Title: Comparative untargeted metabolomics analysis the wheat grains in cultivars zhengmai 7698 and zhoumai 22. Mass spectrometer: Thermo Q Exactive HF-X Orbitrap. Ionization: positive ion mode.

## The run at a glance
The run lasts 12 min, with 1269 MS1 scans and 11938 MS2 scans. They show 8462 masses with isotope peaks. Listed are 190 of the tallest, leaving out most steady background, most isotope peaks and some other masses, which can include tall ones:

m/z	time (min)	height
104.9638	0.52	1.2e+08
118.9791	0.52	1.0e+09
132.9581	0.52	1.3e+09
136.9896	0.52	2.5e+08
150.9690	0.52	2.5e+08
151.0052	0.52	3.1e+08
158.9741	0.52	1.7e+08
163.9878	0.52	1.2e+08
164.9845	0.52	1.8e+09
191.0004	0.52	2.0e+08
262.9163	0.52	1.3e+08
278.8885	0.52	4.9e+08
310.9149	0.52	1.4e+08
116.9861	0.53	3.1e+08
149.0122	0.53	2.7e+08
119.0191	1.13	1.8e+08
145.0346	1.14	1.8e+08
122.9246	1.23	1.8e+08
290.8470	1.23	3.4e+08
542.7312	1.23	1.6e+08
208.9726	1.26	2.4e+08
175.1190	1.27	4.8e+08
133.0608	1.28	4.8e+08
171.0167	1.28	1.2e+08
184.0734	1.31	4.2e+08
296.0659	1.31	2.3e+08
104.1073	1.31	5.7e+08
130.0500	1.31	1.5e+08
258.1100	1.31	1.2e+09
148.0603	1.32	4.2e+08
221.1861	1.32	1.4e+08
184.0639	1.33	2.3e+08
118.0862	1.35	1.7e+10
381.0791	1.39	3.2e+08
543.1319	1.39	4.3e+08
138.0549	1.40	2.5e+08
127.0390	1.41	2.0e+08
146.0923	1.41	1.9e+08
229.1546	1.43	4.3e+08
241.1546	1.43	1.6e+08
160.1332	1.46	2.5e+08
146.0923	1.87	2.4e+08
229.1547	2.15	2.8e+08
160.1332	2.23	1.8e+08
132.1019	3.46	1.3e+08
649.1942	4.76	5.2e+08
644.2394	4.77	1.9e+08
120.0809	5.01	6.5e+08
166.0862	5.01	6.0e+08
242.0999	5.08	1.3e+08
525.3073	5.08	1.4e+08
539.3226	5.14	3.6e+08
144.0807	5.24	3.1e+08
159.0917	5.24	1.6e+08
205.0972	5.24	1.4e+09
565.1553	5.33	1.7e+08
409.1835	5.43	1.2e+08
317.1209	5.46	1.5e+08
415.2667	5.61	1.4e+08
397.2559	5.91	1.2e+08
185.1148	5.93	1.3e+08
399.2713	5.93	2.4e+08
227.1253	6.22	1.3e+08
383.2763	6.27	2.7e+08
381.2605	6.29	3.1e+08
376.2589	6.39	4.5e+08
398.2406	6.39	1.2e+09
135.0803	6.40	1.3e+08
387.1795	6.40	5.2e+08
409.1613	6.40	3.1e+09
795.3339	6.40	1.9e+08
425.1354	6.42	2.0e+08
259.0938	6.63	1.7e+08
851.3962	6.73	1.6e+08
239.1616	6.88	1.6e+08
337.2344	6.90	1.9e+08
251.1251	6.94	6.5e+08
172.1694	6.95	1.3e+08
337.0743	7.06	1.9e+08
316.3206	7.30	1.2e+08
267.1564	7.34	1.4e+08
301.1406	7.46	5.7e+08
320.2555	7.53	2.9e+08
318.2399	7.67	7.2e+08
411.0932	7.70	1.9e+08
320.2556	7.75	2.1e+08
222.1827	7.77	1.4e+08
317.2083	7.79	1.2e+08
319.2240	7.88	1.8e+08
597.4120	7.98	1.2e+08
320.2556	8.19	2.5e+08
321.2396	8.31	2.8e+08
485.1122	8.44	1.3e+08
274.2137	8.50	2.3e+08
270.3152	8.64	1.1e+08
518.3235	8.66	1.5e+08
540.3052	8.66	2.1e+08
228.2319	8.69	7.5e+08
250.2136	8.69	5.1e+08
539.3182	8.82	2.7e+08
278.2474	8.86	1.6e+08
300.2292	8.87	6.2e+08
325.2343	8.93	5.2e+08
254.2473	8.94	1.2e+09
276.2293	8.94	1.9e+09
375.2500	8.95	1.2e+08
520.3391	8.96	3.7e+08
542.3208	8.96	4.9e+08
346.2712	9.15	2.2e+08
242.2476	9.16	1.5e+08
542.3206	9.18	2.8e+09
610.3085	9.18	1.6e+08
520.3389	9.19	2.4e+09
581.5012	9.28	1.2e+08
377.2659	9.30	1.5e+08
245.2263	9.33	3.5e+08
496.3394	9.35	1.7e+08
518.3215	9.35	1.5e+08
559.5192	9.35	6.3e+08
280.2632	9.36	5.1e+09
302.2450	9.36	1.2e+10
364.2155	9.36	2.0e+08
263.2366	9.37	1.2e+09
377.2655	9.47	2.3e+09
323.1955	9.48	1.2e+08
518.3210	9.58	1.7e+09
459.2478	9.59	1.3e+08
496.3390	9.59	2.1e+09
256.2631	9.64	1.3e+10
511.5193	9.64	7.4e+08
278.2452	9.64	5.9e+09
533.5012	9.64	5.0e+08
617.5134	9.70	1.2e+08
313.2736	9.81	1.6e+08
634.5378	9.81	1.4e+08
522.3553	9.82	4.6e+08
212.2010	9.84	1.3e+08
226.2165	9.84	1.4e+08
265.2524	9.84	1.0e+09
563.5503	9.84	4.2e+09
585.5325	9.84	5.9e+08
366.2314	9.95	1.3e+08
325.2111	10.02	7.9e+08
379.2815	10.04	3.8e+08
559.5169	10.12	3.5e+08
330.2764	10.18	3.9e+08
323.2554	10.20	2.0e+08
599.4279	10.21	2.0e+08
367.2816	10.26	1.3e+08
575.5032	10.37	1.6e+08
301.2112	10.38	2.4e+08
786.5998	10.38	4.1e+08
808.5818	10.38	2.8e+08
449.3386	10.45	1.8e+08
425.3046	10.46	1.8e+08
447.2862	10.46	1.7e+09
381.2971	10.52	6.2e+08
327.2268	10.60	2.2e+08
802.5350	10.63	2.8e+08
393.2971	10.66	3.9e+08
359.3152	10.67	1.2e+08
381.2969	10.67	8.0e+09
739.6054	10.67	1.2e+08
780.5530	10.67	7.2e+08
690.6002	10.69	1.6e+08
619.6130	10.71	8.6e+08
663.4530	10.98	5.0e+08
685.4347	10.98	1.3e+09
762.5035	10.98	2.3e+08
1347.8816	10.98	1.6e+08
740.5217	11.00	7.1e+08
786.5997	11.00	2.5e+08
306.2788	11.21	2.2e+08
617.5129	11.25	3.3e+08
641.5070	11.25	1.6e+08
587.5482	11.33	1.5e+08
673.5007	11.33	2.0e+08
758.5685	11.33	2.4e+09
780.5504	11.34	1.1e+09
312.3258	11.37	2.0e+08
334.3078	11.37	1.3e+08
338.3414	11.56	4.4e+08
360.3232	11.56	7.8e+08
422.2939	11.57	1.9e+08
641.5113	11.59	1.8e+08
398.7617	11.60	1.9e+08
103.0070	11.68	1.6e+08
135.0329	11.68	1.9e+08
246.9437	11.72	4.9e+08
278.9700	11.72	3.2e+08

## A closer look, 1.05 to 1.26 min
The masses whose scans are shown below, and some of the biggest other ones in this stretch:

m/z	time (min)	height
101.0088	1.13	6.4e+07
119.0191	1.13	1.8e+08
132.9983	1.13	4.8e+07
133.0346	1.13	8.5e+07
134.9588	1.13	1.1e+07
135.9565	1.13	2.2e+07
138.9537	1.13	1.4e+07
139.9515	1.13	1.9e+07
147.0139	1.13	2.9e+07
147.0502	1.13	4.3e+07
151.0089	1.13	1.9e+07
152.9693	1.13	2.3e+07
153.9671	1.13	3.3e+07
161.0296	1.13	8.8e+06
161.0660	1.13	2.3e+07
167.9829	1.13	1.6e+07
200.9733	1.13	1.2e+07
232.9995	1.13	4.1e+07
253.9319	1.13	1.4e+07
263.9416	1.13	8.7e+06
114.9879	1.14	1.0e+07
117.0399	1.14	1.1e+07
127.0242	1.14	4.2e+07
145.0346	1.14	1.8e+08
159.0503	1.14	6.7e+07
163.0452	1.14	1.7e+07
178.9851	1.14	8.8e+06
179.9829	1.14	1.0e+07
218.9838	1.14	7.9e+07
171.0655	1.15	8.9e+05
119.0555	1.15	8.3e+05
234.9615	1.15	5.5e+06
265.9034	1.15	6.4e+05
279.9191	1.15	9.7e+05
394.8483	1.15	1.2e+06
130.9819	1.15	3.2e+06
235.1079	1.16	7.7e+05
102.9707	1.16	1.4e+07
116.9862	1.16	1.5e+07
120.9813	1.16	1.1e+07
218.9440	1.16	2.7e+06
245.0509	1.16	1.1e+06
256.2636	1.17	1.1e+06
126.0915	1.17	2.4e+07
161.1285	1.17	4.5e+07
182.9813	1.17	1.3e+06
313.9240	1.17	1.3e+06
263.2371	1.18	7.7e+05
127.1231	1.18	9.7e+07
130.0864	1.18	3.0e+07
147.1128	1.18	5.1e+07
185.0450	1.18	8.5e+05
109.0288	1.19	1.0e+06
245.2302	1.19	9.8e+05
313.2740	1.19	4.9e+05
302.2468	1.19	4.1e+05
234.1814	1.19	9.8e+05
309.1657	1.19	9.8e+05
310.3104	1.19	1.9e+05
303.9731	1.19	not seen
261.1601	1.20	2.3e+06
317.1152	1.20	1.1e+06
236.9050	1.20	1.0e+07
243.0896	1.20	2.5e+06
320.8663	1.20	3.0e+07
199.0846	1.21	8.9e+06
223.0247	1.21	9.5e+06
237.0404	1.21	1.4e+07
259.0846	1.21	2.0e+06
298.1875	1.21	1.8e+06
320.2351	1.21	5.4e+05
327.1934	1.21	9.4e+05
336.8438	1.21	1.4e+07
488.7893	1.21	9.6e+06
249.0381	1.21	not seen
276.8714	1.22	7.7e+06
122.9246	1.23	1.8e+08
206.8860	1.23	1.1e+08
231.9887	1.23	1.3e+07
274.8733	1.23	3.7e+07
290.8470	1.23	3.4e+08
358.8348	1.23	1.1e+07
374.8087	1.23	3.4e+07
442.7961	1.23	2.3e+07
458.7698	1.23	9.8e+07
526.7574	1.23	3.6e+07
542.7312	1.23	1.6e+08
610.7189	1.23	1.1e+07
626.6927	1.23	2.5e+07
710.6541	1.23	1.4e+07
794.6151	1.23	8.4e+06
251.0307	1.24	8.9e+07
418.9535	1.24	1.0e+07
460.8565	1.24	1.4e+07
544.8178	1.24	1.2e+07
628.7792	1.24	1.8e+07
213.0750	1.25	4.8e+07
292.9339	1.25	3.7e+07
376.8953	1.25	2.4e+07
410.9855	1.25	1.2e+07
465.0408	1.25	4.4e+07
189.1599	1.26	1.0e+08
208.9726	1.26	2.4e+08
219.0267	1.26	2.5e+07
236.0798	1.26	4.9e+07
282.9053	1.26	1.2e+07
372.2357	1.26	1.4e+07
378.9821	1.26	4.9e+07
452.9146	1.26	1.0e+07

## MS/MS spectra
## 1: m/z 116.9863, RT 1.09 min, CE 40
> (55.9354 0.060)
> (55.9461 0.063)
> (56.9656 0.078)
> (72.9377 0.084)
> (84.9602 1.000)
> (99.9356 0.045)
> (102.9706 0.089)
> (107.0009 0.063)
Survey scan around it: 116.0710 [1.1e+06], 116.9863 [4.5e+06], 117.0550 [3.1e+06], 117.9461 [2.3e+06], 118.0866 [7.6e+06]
Reads as inorganic or metal-containing ion. The spectrum may be mixed.

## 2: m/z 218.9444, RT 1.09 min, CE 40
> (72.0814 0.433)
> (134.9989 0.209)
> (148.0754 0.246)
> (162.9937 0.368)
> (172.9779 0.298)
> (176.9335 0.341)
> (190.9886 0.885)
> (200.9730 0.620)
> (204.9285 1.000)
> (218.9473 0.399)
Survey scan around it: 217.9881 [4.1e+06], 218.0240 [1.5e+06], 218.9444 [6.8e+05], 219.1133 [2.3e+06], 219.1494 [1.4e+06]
Reads as inorganic or metal-containing ion. The spectrum may be mixed.

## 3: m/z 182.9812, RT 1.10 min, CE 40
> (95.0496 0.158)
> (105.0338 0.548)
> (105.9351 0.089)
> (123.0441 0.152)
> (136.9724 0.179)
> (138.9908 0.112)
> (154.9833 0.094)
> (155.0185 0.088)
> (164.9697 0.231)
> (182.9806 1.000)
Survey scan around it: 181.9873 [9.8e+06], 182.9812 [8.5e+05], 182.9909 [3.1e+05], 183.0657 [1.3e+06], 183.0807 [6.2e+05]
Unknown. The spectrum may be mixed.

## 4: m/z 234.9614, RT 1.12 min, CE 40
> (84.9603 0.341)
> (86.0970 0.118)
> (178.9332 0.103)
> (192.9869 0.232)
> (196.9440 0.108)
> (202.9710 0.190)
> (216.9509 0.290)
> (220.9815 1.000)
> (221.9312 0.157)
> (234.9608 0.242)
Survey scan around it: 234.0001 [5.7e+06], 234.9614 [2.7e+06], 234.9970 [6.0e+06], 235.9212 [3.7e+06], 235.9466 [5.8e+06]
Reads as inorganic or metal-containing ion. The spectrum may be mixed.

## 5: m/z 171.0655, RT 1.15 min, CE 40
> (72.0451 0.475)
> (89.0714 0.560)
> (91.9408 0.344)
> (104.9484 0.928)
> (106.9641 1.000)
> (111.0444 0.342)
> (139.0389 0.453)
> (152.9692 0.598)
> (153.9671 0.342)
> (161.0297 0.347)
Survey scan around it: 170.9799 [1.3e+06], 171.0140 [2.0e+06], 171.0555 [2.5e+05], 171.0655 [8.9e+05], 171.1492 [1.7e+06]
Best ion formula, uncertain: C8H11O4+. This ion alone may not settle the call. Some main peaks are unassigned, so the spectrum may be mixed. The spectrum may be mixed.

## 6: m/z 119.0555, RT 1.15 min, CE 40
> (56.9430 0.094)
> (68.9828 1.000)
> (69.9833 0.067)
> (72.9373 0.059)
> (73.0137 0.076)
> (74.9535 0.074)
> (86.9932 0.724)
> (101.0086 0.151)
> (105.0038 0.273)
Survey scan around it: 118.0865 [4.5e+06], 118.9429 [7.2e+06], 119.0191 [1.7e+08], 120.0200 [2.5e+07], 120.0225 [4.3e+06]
Probably not a sample metabolite as such: magnesium adduct ion, MgC3H11O3+. The spectrum may be mixed.

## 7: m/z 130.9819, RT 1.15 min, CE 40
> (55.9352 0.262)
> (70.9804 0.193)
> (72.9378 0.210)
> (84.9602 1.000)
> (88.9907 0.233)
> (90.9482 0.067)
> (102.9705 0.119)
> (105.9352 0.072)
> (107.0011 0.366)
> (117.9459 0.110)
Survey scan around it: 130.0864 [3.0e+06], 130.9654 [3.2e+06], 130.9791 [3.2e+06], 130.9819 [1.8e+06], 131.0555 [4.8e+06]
Reads as inorganic or metal-containing ion. The spectrum may be mixed.

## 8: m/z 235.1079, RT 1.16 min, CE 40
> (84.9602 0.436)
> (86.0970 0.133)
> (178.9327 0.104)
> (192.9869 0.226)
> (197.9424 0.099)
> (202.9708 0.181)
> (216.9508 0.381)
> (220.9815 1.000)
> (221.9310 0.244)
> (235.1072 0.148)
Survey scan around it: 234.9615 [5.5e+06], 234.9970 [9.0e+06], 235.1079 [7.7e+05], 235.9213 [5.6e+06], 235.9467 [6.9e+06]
Best ion formula, uncertain: C12H15N2O3+. This scan alone may not settle the call. Some main peaks are unassigned, so the spectrum may be mixed. The spectrum may be mixed.

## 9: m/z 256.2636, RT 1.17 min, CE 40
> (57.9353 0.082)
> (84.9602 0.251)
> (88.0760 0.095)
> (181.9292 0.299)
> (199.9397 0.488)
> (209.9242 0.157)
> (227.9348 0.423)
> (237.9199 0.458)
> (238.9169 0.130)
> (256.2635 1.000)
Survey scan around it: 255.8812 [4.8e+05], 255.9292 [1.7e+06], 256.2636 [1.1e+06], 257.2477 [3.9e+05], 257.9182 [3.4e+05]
Best ion formula, uncertain: C16H34NO+. This scan alone may not settle the call. Some main peaks are unassigned, so the spectrum may be mixed. The spectrum may be mixed.

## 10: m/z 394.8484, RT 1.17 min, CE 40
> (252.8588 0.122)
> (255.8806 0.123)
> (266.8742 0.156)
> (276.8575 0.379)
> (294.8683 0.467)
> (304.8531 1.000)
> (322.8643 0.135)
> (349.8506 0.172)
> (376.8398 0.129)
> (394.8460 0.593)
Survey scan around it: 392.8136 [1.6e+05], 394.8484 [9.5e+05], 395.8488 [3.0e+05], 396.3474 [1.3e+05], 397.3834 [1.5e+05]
Reads as inorganic or metal-containing ion.

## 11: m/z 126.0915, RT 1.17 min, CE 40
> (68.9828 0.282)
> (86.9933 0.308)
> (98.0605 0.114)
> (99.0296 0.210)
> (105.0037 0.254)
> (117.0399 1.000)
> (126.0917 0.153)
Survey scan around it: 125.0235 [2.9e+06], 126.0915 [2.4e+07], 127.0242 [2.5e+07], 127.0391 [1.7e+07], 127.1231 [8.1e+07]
Composition C7H12NO+; not identified further. Possibly formed in the source. Some main peaks are unassigned, so the spectrum may be mixed.

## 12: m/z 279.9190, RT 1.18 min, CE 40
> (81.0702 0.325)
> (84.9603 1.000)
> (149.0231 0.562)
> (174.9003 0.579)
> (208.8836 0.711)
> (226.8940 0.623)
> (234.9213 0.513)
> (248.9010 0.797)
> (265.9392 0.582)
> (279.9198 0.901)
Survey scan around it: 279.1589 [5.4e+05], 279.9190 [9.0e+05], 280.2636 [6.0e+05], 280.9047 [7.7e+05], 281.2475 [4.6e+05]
Reads as inorganic or metal-containing ion. This scan alone may not settle the call. The spectrum may be mixed.

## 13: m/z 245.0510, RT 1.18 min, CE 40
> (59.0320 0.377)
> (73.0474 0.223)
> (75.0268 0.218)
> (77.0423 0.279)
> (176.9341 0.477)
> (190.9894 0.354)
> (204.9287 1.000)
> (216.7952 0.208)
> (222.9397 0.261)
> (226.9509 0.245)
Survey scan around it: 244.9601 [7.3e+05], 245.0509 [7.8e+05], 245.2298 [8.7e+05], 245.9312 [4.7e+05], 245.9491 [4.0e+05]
Not annotated. The spectrum may be mixed.

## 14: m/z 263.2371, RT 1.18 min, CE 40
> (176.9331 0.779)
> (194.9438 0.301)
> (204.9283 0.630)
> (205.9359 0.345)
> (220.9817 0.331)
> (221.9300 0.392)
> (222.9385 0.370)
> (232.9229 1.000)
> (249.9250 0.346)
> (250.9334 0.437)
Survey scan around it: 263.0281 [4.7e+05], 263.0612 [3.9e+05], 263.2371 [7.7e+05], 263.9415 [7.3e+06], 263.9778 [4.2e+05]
Reads as inorganic or metal-containing ion. The spectrum may be mixed.

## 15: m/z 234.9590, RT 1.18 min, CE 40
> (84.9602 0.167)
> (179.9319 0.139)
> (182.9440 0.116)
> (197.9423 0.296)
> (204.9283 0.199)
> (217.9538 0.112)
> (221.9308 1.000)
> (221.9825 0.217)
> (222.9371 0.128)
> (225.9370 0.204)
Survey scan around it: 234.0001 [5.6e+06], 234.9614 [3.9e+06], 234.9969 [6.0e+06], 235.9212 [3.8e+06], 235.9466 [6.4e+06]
Reads as inorganic or metal-containing ion. The spectrum may be mixed.

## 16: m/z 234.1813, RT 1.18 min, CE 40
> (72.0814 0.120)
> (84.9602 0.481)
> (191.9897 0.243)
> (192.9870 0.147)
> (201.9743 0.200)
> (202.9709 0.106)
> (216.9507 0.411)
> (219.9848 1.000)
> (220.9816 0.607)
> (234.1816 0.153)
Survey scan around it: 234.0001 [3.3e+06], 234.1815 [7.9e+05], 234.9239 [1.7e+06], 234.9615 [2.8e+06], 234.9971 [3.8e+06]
Best ion formula, uncertain: C10H24N3O3+. The call may need more than this one scan. Some main peaks are unassigned, so the spectrum may be mixed. The spectrum may be mixed.

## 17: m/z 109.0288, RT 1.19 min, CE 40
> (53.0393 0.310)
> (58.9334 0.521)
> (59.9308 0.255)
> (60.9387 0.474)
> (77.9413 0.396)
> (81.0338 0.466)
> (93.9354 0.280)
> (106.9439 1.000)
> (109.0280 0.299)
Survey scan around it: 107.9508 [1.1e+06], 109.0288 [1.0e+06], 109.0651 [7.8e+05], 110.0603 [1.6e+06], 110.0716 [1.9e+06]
Best ion formula, uncertain: C6H5O2+. Possibly formed in the source. Some main peaks are unassigned, so the spectrum may be mixed. The spectrum may be mixed.

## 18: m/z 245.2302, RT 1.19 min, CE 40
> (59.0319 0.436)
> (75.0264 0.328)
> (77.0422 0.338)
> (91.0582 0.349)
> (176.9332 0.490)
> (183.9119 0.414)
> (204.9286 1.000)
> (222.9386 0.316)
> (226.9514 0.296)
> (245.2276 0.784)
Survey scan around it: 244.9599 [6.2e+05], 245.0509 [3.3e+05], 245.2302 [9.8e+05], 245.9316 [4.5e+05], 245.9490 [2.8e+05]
No confident match or formula. The spectrum may be mixed.

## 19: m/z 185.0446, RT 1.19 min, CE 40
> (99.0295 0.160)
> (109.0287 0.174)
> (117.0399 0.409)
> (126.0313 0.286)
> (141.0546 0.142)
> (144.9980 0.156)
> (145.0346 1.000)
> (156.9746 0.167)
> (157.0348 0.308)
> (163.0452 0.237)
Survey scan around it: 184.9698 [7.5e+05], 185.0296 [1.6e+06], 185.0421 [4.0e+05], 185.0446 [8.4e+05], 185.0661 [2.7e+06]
Best ion formula, uncertain: C8H9O5+. Some main peaks are unassigned, so the spectrum may be mixed. The spectrum may be mixed.

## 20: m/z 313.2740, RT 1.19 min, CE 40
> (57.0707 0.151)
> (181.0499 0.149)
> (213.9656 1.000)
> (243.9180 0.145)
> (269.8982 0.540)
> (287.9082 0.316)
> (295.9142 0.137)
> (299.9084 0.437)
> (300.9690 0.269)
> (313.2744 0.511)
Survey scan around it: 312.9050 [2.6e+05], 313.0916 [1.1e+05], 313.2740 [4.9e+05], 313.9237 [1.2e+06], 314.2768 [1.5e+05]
Composition C19H37O3+; not identified further. This scan alone may not settle the call. Some main peaks are unassigned, so the spectrum may be mixed. The spectrum may be mixed.

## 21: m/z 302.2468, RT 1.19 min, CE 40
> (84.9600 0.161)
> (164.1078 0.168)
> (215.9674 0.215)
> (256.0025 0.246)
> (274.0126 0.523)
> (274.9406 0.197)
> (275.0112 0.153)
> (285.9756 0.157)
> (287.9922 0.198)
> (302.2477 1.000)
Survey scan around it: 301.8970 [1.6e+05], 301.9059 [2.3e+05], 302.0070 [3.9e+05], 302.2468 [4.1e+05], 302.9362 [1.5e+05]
Small ions: 164.1078 C10H14NO+. The spectrum may be mixed.

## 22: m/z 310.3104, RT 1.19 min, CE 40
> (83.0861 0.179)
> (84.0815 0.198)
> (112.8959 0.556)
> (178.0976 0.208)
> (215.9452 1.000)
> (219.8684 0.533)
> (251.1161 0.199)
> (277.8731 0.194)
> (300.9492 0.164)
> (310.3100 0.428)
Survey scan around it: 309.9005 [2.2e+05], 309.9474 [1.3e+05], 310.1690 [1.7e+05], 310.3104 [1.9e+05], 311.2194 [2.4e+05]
Best ion formula, uncertain: C20H40NO+. The call may need more than this one scan. Some main peaks are unassigned, so the spectrum may be mixed. The spectrum may be mixed.

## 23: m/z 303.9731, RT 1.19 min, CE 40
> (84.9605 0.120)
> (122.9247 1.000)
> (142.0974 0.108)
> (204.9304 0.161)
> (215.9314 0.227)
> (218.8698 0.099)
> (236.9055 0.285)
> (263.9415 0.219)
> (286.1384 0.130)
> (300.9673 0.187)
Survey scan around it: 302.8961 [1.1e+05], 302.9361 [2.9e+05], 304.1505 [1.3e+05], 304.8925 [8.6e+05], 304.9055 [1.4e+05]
Reads as inorganic or metal-containing ion.

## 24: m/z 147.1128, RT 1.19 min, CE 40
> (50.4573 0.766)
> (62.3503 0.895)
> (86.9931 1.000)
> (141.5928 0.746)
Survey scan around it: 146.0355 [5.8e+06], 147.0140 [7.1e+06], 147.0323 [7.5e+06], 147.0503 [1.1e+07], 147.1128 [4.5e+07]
Composition C6H15N2O2+; not identified further. This scan alone may not settle the call. Some main peaks are unassigned, so the spectrum may be mixed.

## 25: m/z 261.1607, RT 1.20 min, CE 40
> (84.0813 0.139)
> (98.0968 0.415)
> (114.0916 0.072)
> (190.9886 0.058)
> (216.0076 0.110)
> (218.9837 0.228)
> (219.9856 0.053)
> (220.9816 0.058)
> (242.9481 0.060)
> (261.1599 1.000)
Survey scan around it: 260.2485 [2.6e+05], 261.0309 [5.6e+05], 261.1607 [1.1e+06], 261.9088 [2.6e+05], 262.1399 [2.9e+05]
Best ion formula, uncertain: C15H21N2O2+. This scan alone may not settle the call.
Assigned peaks:
- 84.0813: C5H10N+
- 98.0968: C6H12N+
- 114.0916: C6H12NO+
- 261.1599: C15H21N2O2+ precursor

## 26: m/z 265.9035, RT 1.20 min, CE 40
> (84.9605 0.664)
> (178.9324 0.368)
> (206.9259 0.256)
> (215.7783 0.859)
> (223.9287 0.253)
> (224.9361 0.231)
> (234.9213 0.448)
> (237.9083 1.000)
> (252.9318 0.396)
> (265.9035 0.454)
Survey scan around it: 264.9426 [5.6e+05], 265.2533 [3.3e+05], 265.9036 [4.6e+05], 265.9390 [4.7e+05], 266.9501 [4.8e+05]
Reads as inorganic or metal-containing ion. The spectrum may be mixed.

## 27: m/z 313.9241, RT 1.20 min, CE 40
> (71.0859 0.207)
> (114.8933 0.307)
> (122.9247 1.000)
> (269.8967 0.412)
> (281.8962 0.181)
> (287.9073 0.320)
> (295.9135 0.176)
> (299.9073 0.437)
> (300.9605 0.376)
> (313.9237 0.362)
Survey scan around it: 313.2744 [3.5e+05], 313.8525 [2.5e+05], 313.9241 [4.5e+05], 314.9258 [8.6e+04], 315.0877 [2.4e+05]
Reads as inorganic or metal-containing ion. The spectrum may be mixed.

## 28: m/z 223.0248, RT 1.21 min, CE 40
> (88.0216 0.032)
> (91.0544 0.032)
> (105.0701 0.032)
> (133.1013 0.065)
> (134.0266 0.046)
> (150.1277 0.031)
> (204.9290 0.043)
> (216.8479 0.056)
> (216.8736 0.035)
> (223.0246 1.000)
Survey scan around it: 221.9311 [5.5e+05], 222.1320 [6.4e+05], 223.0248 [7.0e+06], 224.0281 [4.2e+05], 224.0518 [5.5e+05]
Unassigned.

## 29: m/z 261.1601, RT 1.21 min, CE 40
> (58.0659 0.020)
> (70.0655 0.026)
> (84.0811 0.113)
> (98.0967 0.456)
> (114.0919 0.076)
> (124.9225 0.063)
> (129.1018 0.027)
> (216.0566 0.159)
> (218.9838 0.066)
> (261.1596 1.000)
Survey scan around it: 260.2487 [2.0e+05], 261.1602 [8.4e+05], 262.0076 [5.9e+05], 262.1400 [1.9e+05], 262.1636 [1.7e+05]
Ion C15H21N2O2+, likely [M+H]+ of C15H20N2O2; structure open.
Assigned peaks:
- 58.0659: C3H8N+
- 70.0655: C4H8N+
- 84.0811: C5H10N+
- 98.0967: C6H12N+
- 114.0919: C6H12NO+
- 129.1018: C6H13N2O+
- 261.1596: C15H21N2O2+ precursor
Possible structures for C15H20N2O2 [M+H]+ (probability):
- 0.06 Baptifoline, O=c1cccc2n1CC1CC2CN2CCC(O)CC12
- 0.06 O=c1cccc2n1CC1CC2CN2CCCCC12O
- 0.88 not listed

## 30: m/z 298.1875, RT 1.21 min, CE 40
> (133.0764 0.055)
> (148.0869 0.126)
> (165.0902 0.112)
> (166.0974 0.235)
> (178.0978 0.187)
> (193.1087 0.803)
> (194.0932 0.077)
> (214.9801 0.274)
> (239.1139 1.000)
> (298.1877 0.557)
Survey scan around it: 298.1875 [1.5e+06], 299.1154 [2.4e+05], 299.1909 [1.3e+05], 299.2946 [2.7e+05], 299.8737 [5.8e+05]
Best ion formula, uncertain: C13H24N5O3+. Likely class: Carboxylic acids and derivatives.
Assigned peaks:
- 133.0764: C8H9N2+
- 148.0869: C8H10N3+
- 165.0902: C8H11N3O+•
- 166.0974: C8H12N3O+
- 178.0978: C9H12N3O+
- 193.1087: C9H13N4O+
- 194.0932: C9H12N3O2+
- 239.1139: C10H15N4O3+
- 298.1877: C13H24N5O3+ precursor
Possible structures for C13H24N5O3 [M]+ (probability):
- 0.26 Diphthamide, C[N+](C)(C)C(CCc1nc(CC(N)C(=O)O)c[nH]1)C(N)=O
- 0.74 not listed

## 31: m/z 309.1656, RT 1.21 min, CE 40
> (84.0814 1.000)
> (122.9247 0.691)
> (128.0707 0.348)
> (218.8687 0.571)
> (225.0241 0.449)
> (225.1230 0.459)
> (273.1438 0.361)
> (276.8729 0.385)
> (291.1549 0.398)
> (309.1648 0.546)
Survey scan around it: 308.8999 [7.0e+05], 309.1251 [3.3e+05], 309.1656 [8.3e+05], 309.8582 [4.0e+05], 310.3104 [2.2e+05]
Ion C12H25N2O7+, likely [M+H]+ of C12H24N2O7; structure open. The spectrum may be mixed.

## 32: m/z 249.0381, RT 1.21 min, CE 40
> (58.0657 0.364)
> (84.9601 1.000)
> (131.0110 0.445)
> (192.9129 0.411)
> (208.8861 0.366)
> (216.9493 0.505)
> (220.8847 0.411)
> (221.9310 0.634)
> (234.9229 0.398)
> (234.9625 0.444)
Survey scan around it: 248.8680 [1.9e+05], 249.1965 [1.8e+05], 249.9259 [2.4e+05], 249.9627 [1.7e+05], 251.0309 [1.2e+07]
Reads as inorganic or metal-containing ion.

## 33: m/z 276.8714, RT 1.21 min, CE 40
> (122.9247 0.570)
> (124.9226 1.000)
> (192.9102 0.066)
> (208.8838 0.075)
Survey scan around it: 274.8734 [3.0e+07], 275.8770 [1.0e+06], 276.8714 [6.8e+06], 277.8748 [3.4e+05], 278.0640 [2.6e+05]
Reads as inorganic or metal-containing ion.

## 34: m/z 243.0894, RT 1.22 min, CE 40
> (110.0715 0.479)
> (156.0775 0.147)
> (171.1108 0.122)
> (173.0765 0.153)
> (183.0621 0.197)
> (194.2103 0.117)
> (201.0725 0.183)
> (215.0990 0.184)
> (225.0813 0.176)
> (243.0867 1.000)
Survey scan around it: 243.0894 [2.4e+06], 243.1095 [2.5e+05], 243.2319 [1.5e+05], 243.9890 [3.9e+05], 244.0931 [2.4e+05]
Small ions: 110.0715 C5H8N3+.

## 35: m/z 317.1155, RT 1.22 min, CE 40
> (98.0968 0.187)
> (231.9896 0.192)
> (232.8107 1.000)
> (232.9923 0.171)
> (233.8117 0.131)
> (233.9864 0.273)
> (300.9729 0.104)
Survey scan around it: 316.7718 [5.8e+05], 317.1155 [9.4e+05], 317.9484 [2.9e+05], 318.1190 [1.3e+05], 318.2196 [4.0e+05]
Best ion formula, uncertain: C16H22KO4+. This ion alone may not settle the call. Some main peaks are unassigned, so the spectrum may be mixed.

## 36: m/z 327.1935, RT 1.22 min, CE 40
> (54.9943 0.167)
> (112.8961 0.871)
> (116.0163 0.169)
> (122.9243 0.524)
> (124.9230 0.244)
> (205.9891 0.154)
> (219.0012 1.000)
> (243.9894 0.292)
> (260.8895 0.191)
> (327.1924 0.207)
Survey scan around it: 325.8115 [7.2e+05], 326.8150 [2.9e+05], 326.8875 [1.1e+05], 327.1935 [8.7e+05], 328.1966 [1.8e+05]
Best ion formula, uncertain: C16H32KO4+. This ion alone may not settle the call. Some main peaks are unassigned, so the spectrum may be mixed.

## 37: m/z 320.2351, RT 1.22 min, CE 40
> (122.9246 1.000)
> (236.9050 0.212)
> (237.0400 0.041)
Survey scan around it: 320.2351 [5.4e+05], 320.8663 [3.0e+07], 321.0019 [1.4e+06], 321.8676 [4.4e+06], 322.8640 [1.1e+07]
Composition C18H35KNO+; not identified further. This ion alone may not settle the call. Some main peaks are unassigned, so the spectrum may be mixed. The spectrum may be mixed.

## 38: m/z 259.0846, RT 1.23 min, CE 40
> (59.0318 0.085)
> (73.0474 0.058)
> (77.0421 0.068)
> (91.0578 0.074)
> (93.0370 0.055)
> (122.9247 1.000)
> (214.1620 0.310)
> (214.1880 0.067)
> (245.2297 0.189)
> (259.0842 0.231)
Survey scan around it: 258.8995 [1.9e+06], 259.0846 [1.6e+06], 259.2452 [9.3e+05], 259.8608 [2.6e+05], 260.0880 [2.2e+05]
Composition C12H16KN2O2+; not identified further. This ion alone may not settle the call. Some main peaks are unassigned, so the spectrum may be mixed. The spectrum may be mixed.

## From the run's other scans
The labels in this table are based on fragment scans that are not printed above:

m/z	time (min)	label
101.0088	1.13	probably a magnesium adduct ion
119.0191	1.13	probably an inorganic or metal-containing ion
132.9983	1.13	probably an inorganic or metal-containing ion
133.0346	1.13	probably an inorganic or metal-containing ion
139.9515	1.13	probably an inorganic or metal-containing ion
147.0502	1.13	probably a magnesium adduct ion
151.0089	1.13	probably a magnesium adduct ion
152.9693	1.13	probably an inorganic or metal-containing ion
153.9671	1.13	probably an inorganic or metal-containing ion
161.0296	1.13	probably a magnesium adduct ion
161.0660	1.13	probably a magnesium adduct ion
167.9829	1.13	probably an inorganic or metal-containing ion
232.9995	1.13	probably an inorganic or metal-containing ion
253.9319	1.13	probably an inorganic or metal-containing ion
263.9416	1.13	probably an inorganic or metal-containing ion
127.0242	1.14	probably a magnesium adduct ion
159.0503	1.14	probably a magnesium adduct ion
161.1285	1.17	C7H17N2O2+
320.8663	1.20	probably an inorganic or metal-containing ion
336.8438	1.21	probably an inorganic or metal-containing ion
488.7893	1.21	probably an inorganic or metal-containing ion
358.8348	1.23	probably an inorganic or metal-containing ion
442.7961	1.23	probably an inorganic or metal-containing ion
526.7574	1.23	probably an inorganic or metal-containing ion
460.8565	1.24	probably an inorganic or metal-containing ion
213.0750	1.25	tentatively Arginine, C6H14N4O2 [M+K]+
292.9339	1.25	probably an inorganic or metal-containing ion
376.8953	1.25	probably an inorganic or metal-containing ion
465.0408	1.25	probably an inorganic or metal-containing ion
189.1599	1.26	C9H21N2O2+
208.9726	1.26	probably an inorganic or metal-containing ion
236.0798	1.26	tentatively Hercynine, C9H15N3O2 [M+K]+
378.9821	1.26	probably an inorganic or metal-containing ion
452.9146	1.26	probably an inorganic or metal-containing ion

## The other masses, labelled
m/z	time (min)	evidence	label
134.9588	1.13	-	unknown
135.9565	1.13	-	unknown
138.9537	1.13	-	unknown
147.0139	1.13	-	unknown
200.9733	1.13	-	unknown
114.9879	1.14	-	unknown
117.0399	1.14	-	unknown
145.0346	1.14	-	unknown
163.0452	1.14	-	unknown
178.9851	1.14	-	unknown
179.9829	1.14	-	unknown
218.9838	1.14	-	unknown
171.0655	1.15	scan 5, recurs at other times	tentatively C8H11O4+ (the spectrum may be mixed) (perhaps background, or a peak's tail)
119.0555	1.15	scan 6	probably a magnesium adduct ion
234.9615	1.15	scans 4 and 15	probably an inorganic or metal-containing ion
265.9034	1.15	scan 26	probably an inorganic or metal-containing ion
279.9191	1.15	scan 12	probably an inorganic or metal-containing ion
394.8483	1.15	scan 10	probably an inorganic or metal-containing ion
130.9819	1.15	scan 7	probably an inorganic or metal-containing ion
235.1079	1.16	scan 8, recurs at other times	tentatively C12H15N2O3+ (the spectrum may be mixed) (perhaps background, or a peak's tail)
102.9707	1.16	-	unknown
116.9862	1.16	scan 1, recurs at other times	probably an inorganic or metal-containing ion (perhaps background, or a peak's tail)
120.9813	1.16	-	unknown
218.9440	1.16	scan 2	probably an inorganic or metal-containing ion
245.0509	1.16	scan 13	unknown
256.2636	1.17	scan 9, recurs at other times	tentatively C16H34NO+ (the spectrum may be mixed) (perhaps background, or a peak's tail)
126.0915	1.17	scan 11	probably C7H12NO+ (the spectrum may be mixed)
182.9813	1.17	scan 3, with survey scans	probably an isotope peak of 179.9829
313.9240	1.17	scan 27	probably an inorganic or metal-containing ion
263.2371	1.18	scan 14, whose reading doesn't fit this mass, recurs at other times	unknown (perhaps background, or a peak's tail)
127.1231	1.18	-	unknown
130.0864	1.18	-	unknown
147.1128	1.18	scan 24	probably C6H15N2O2+ (the spectrum may be mixed)
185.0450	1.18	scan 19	tentatively C8H9O5+ (the spectrum may be mixed)
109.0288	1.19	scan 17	tentatively C6H5O2+ (the spectrum may be mixed)
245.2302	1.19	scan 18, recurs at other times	unknown (perhaps background, or a peak's tail)
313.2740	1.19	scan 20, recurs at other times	probably C19H37O3+ (the spectrum may be mixed) (perhaps background, or a peak's tail)
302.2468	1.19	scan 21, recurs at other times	unknown (perhaps background, or a peak's tail)
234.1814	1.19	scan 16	tentatively C10H24N3O3+ (the spectrum may be mixed)
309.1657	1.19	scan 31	probably C12H24N2O7 [M+H]+ (the spectrum may be mixed)
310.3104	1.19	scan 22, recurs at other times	tentatively C20H40NO+ (the spectrum may be mixed) (perhaps background, or a peak's tail)
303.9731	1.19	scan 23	probably an inorganic or metal-containing ion (not in the survey scan, so doubtful)
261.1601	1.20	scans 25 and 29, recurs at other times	probably C15H20N2O2 [M+H]+ (perhaps background, or a peak's tail)
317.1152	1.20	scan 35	tentatively C16H22KO4+ (the spectrum may be mixed)
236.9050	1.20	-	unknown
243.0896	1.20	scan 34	unknown
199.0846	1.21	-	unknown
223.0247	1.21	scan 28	unknown
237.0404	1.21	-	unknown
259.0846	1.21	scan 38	probably C12H16KN2O2+ (the spectrum may be mixed)
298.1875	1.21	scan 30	tentatively C13H24N5O3+
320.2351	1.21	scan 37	probably C18H35KNO+ (the spectrum may be mixed)
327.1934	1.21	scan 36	tentatively C16H32KO4+ (the spectrum may be mixed)
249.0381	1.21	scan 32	probably an inorganic or metal-containing ion (not in the survey scan, so doubtful)
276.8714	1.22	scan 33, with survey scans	probably an isotope peak of 274.8733
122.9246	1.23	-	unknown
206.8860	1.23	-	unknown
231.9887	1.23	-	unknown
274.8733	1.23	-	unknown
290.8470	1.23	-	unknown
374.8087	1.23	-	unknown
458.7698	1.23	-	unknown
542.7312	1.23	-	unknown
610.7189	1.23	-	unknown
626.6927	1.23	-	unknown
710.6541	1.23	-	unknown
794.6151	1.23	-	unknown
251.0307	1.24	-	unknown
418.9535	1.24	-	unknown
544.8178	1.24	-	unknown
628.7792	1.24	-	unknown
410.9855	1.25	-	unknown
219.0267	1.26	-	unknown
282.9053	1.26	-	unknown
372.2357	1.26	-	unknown